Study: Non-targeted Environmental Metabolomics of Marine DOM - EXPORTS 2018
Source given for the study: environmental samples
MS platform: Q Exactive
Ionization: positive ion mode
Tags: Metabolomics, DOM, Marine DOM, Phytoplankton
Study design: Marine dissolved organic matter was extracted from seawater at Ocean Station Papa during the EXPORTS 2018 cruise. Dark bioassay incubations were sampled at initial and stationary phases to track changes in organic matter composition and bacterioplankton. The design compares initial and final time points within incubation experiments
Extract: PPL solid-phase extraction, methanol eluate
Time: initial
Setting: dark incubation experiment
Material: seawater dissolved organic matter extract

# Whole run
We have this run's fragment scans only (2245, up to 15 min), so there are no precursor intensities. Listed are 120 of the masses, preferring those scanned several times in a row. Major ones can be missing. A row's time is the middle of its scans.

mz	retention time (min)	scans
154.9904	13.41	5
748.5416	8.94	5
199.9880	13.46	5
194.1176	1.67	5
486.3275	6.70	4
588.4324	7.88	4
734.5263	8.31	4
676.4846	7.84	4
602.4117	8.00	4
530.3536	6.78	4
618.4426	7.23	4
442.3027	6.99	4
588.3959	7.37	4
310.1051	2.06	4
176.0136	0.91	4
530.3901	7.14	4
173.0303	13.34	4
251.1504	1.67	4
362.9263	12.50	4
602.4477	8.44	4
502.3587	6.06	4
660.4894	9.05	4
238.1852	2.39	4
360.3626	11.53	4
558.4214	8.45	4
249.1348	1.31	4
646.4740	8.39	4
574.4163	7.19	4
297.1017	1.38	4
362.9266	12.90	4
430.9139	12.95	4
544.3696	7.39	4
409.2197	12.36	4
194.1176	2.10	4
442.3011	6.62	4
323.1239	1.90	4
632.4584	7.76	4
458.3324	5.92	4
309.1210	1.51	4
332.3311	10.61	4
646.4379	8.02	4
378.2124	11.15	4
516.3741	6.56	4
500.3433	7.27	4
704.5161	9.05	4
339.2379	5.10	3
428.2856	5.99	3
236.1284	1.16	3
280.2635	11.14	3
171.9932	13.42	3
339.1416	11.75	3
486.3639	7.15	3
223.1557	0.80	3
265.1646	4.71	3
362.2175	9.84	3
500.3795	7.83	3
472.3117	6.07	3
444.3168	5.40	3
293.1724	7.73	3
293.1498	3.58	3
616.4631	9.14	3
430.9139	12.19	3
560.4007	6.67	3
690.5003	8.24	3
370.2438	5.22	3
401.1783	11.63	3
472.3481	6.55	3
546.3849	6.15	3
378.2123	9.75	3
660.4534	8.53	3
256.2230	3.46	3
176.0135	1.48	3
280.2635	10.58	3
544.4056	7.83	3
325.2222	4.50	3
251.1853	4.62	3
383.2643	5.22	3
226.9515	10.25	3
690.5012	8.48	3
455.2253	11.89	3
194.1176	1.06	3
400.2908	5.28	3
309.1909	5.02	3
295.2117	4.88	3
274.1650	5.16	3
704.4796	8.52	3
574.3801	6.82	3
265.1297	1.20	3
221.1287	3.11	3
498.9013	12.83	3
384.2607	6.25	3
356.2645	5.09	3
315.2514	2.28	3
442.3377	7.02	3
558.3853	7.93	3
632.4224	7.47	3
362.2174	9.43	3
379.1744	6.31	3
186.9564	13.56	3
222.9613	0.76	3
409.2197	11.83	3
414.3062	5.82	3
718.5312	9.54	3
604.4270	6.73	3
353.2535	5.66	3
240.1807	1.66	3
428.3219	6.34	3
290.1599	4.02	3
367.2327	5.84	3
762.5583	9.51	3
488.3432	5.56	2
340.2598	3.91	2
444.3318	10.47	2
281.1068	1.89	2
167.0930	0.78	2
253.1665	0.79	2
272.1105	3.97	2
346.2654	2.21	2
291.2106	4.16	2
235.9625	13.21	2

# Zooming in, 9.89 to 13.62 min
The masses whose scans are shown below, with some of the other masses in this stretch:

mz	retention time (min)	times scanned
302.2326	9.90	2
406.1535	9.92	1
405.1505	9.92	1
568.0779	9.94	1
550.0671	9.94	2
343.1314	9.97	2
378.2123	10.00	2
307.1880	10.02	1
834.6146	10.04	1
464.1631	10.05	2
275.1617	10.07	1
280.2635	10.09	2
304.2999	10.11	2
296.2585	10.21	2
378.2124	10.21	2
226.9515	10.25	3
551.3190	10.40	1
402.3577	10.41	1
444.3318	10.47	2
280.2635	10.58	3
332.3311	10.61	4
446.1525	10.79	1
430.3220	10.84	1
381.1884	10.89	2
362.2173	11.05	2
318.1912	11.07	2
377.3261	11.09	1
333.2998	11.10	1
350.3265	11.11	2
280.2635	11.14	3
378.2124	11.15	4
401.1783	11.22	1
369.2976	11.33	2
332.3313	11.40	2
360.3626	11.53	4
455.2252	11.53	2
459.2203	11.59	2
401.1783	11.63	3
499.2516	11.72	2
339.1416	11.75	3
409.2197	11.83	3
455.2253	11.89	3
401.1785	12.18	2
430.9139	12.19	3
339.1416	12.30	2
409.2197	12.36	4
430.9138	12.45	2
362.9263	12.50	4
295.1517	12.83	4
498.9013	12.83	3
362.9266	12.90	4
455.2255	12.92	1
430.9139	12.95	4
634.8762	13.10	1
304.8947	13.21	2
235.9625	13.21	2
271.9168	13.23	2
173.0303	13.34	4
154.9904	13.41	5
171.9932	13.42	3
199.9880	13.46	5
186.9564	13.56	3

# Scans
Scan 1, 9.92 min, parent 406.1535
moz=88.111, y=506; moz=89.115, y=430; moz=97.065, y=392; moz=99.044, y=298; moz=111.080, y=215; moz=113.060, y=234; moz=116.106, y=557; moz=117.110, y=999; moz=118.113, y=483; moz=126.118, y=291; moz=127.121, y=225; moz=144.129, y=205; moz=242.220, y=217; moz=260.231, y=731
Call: Fragments with one fitting formula: 113.060 C6H9O2+, 111.080 C7H11O+, 99.044 C5H7O2+, 97.065 C6H9O+.

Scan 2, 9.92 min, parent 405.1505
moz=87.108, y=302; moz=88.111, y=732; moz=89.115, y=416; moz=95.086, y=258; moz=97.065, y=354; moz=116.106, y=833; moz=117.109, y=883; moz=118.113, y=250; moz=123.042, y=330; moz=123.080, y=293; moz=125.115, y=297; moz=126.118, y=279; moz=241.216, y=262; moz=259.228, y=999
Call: Fragments with one fitting formula: 123.080 C8H11O+, 97.065 C6H9O+, 95.086 C7H11+.

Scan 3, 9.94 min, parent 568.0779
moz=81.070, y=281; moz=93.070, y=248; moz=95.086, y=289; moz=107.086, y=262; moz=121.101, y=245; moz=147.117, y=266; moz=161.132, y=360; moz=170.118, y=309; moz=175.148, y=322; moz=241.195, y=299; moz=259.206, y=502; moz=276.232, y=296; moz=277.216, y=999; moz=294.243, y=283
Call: Fragments with one fitting formula: 170.118 C9H16NO2+, 161.132 C12H17+, 147.117 C11H15+, 121.101 C9H13+, 107.086 C8H11+, 95.086 C7H11+, 93.070 C7H9+, 81.070 C6H9+.

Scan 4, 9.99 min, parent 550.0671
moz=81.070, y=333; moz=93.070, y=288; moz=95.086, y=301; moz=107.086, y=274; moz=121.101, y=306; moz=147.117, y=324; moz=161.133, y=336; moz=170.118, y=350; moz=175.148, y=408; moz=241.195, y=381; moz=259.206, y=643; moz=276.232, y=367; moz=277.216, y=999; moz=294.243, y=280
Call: Fragments with one fitting formula: 170.118 C9H16NO2+, 161.133 C12H17+, 147.117 C11H15+, 121.101 C9H13+, 107.086 C8H11+, 95.086 C7H11+, 93.070 C7H9+, 81.070 C6H9+.

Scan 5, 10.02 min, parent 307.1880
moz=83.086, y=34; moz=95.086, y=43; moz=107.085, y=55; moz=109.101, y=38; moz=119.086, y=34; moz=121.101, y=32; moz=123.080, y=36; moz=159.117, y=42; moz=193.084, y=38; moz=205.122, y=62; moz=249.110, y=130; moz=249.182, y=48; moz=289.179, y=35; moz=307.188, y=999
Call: Ion C16H28NaO4+, likely [M+Na]+ of C16H28O4; structure open. (p = 0.85).
Assigned peaks: 83.086: C6H11+ | 95.086: C7H11+ | 107.085: C8H11+ | 109.101: C8H13+ | 119.086: C9H11+ | 121.101: C9H13+ | 123.080: C8H11O+ | 159.117: C12H15+ | 193.084: C9H14NaO3+ | 205.122: C13H17O2+ | 249.110: C12H18NaO4+ loss of C4H10 | 249.182: C14H26NaO2+ loss of C2H2O2 | 307.188: C16H28NaO4+ (precursor)

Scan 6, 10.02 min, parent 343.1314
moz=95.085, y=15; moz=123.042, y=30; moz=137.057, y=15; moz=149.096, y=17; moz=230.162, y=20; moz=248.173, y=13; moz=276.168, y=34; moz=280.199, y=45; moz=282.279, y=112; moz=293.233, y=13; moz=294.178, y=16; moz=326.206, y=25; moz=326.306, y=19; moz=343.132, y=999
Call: Fragments with one fitting formula: 149.096 C10H13O+, 95.085 C7H11+.

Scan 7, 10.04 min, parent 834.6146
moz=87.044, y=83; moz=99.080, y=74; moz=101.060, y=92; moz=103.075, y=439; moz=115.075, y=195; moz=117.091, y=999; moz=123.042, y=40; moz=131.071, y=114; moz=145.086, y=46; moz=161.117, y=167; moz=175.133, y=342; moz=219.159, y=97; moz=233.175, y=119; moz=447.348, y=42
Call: Tentative composition C41H88NO15+. (p = 0.54).
Assigned peaks: 87.044: C4H7O2+ | 99.080: C6H11O+ | 101.060: C5H9O2+ | 103.075: C5H11O2+ | 115.075: C6H11O2+ | 117.091: C6H13O2+ | 131.071: C6H11O3+ | 145.086: C7H13O3+ | 161.117: C8H17O3+ | 175.133: C9H19O3+ | 219.159: C11H23O4+ | 233.175: C12H25O4+ | 447.348: C28H47O4+
Chance of each structure for C41H84O15 [M+NH4]+: 0.09 CCOCC(O)COC(C)COC(C)COC(C)COC(C)COC(C)COC(C)COC(C)COC(C)COC(C)COC(C)COC(C)COC(C)CO | 0.09 CC(O)COC(C)COC(C)COC(C)COC(C)COC(C)COC(C)COC(C)COC(C)COC(C)COC(C)COC(C)COC(C)COCCO (in silico) | 0.82 something else

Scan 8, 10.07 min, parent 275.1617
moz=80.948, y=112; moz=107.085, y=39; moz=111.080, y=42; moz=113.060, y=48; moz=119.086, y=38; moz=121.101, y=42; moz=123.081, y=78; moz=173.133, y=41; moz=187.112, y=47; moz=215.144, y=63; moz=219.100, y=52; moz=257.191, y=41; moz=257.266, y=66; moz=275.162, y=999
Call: Ion C15H24NaO3+, likely [M+Na]+ of C15H24O3; structure open. This ion alone may not settle the call. (p = 0.89).
Assigned peaks: 107.085: C8H11+ | 111.080: C7H11O+ | 113.060: C6H9O2+ | 119.086: C9H11+ | 121.101: C9H13+ | 123.081: C8H11O+ | 173.133: C13H17+ | 187.112: C13H15O+ | 219.100: C11H16NaO3+ loss of C4H8 | 275.162: C15H24NaO3+ (precursor)

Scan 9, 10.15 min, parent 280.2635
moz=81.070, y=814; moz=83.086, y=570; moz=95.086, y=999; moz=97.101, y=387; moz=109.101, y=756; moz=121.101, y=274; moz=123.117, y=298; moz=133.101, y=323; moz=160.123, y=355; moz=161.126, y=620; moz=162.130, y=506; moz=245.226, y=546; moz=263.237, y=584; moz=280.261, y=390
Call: Tentatively the lipid FA 18:2 amide (C18H33NO, [M+H]+). (p = 0.63).
Assigned peaks: 81.070: C6H9+ | 83.086: C6H11+ | 95.086: C7H11+ | 97.101: C7H13+ | 109.101: C8H13+ | 121.101: C9H13+ | 123.117: C9H15+ | 133.101: C10H13+ | 245.226: C18H29+ loss of H2O + NH3 | 263.237: C18H31O+ loss of NH3 | 280.261: C18H34NO+ (precursor)

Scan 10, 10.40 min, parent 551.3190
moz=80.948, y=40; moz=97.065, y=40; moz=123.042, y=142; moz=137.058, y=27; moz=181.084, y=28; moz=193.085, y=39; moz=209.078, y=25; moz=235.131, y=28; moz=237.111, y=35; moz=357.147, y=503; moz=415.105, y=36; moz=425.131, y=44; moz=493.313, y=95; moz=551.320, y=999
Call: The ion is C28H48NaO9+. This scan alone may not settle the call.

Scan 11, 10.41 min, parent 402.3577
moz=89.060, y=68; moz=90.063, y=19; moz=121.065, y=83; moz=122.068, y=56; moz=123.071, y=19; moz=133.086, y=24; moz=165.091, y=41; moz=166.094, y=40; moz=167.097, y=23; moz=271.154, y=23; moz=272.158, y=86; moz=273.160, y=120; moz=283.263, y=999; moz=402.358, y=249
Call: Tentative composition C23H48NO4+. (p = 0.63).
Assigned peaks: 121.065: C8H9O+ | 165.091: C10H13O2+ | 283.263: C18H35O2+ | 402.358: C23H48NO4+ (precursor)

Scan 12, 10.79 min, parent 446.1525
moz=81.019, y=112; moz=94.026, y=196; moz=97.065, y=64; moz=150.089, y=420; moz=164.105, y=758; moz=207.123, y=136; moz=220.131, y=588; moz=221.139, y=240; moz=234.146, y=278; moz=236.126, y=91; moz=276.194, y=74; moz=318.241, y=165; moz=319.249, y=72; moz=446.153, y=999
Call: Fragments with one fitting formula: 97.065 C6H9O+.

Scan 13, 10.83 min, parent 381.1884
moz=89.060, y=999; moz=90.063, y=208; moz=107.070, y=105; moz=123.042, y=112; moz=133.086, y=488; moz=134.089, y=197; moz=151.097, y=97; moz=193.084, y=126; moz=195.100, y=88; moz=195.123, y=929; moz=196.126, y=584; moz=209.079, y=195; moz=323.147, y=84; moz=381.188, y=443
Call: Tentative composition C18H30NaO7+. (p = 0.52).
Assigned peaks: 89.060: C4H9O2+ | 107.070: C4H11O3+ | 123.042: C5H8NaO2+ | 133.086: C6H13O3+ | 151.097: C6H15O4+ | 193.084: C9H14NaO3+ | 195.100: C9H16NaO3+ | 195.123: C8H19O5+ | 209.079: C9H14NaO4+ | 323.147: C15H24NaO6+ loss of C3H6O | 381.188: C18H30NaO7+ (precursor)

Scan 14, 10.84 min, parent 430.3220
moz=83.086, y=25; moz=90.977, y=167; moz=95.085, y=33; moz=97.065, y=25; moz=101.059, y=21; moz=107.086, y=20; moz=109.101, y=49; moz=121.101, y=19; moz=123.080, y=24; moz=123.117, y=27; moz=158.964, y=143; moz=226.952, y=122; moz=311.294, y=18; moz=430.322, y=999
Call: Fragments with one fitting formula: 123.117 C9H15+, 123.080 C8H11O+, 121.101 C9H13+, 109.101 C8H13+, 107.086 C8H11+, 101.059 C5H9O2+, 97.065 C6H9O+, 95.085 C7H11+, 83.086 C6H11+.

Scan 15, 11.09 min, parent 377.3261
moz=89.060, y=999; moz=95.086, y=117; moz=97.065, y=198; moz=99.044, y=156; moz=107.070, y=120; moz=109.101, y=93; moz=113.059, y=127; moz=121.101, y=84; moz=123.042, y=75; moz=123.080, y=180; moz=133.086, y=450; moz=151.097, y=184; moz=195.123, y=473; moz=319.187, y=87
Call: Tentatively 2-[2-[2-(2-tridecoxyethoxy)ethoxy]ethoxy]ethanol, CCCCCCCCCCCCCOCCOCCOCCOCCO or a related isomer (C21H44O5, [M+H]+). (p = 0.56). Class: Organooxygen compounds.
Assigned peaks: 95.086: C7H11+ | 97.065: C6H9O+ | 99.044: C5H7O2+ | 107.070: C4H11O3+ | 109.101: C8H13+ | 113.059: C6H9O2+ | 121.101: C9H13+ | 123.080: C8H11O+ | 151.097: C6H15O4+ | 195.123: C8H19O5+

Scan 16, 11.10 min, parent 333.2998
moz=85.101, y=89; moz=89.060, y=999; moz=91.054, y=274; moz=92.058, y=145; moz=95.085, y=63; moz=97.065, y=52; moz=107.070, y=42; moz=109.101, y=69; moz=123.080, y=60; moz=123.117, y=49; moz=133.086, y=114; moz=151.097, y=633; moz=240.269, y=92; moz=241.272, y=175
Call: Tentatively 2-[2-(2-tridecoxyethoxy)ethoxy]ethanol, CCCCCCCCCCCCCOCCOCCOCCO or a related isomer (C19H40O4, [M+H]+). (p = 0.60). Class: Organooxygen compounds.
Assigned peaks: 85.101: C6H13+ | 91.054: C7H7+ | 95.085: C7H11+ | 97.065: C6H9O+ | 107.070: C4H11O3+ | 109.101: C8H13+ | 123.080: C8H11O+ | 123.117: C9H15+ | 151.097: C6H15O4+

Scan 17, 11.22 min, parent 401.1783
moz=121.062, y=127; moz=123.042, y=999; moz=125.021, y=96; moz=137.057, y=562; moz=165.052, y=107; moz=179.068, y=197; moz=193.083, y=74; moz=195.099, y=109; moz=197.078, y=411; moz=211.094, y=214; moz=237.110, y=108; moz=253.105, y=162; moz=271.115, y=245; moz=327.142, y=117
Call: Ion C17H30NaO9+, likely [M+Na]+ of C17H30O9; structure open. (p = 0.87).
Assigned peaks: 121.062: C6H10NaO+ | 123.042: C5H8NaO2+ | 125.021: C4H6NaO3+ | 137.057: C6H10NaO2+ | 165.052: C7H10NaO3+ | 179.068: C8H12NaO3+ | 193.083: C9H14NaO3+ | 195.099: C9H16NaO3+ | 197.078: C8H14NaO4+ | 211.094: C9H16NaO4+ | 237.110: C11H18NaO4+ | 253.105: C11H18NaO5+ | 271.115: C11H20NaO6+ | 327.142: C14H24NaO7+ loss of C3H6O2

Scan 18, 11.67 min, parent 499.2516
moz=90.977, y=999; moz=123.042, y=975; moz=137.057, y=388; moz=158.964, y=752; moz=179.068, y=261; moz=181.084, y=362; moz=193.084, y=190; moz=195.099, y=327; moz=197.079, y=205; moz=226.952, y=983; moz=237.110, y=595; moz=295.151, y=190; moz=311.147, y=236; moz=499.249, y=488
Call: Tentative composition C23H40NaO10+. (p = 0.75).
Assigned peaks: 123.042: C5H8NaO2+ | 137.057: C6H10NaO2+ | 179.068: C8H12NaO3+ | 181.084: C8H14NaO3+ | 193.084: C9H14NaO3+ | 195.099: C9H16NaO3+ | 197.079: C8H14NaO4+ | 237.110: C11H18NaO4+ | 295.151: C14H24NaO5+ | 311.147: C14H24NaO6+ | 499.249: C23H40NaO10+ (precursor)

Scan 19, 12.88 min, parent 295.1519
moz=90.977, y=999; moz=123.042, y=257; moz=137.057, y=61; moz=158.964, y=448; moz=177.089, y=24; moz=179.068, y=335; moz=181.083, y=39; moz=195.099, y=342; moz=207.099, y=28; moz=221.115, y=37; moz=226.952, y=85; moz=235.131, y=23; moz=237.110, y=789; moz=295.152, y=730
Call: Tentative composition C14H24NaO5+. (p = 0.58).
Assigned peaks: 123.042: C5H8NaO2+ | 137.057: C6H10NaO2+ | 179.068: C8H12NaO3+ | 195.099: C9H16NaO3+ | 237.110: C11H18NaO4+ loss of C3H6O | 295.152: C14H24NaO5+ (precursor)

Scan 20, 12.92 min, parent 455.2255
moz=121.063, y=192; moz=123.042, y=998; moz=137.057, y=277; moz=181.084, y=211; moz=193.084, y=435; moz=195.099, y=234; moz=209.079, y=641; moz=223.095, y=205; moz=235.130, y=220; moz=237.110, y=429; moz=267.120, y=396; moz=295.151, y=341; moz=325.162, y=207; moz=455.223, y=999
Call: Formula candidates: C21H36NaO9+ 0.23.

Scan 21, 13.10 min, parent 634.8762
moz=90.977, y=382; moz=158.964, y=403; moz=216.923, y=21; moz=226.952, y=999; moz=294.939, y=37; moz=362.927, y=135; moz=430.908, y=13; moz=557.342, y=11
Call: Reads as salt cluster ion. (p = 0.80)

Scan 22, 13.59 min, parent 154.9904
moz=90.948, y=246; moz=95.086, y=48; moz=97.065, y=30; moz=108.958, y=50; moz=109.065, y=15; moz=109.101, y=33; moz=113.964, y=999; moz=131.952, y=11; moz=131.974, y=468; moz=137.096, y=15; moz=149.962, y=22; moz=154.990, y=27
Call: Likely iron adduct ion: FeC4H7N2O+. (p = 0.92)

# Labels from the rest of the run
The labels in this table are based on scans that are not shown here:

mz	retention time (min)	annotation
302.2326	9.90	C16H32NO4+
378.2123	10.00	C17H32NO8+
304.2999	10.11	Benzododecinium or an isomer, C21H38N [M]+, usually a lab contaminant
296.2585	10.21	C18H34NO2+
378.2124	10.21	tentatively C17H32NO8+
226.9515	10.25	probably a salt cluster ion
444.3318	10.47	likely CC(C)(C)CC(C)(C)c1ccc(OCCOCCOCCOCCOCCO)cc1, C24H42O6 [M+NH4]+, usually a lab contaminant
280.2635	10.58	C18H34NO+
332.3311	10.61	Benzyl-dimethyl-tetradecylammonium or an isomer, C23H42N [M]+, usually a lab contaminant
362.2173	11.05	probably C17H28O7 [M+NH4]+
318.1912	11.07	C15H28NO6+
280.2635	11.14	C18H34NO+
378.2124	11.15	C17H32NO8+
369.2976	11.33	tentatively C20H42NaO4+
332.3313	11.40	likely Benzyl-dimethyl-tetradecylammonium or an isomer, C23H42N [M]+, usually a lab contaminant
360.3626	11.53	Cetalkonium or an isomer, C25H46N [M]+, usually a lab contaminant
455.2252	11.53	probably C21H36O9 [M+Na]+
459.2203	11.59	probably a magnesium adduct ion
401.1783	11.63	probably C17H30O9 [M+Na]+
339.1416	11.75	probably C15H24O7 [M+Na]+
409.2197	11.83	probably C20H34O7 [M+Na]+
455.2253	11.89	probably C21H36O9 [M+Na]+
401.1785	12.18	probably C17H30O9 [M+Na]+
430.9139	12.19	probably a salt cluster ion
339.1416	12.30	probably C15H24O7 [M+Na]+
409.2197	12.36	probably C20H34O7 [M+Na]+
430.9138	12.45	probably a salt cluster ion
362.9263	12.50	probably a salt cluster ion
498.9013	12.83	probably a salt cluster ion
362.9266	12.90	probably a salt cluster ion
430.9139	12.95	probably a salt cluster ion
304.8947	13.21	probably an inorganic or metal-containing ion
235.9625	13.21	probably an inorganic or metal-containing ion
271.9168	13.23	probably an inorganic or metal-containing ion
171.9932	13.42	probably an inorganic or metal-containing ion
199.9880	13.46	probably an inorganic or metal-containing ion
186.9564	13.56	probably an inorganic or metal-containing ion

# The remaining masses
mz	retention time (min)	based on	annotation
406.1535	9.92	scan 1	unknown
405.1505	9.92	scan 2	unknown
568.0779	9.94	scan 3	unknown
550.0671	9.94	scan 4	unknown
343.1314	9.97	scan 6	unknown
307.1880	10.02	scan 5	probably C16H28O4 [M+Na]+
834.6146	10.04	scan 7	tentatively C41H88NO15+
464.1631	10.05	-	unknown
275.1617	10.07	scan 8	probably C15H24O3 [M+Na]+
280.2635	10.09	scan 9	tentatively FA 18:2 amide, C18H33NO [M+H]+
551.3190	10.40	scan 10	probably C28H48NaO9+
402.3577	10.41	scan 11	tentatively C23H48NO4+
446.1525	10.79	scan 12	unknown
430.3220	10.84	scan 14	unknown
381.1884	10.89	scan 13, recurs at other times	tentatively C18H30NaO7+ (perhaps background, or a peak's tail)
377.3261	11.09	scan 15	tentatively 2-[2-[2-(2-tridecoxyethoxy)ethoxy]ethoxy]ethanol or an isomer, C21H44O5 [M+H]+, usually a lab contaminant
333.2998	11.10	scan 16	tentatively 2-[2-(2-tridecoxyethoxy)ethoxy]ethanol or an isomer, C19H40O4 [M+H]+, usually a lab contaminant
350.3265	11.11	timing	probably [M+NH4]+ of the molecule that gives 333.2998 (tentatively 2-[2-(2-tridecoxyethoxy)ethoxy]ethanol or an isomer), usually a lab contaminant
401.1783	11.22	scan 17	probably C17H30O9 [M+Na]+
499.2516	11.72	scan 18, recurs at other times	tentatively C23H40NaO10+ (perhaps background, or a peak's tail)
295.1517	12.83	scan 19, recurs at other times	tentatively C14H24NaO5+ (perhaps background, or a peak's tail)
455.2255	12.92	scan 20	unknown
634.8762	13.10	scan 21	probably a salt cluster ion
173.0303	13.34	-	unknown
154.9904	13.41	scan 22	probably an iron adduct ion

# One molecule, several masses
- At 11.10 min, 2 masses probably come from one molecule, tentatively 2-[2-(2-tridecoxyethoxy)ethoxy]ethanol or an isomer (C19H40O4), usually a lab contaminant: 333.2998 [M+H]+ and 350.3265 [M+NH4]+.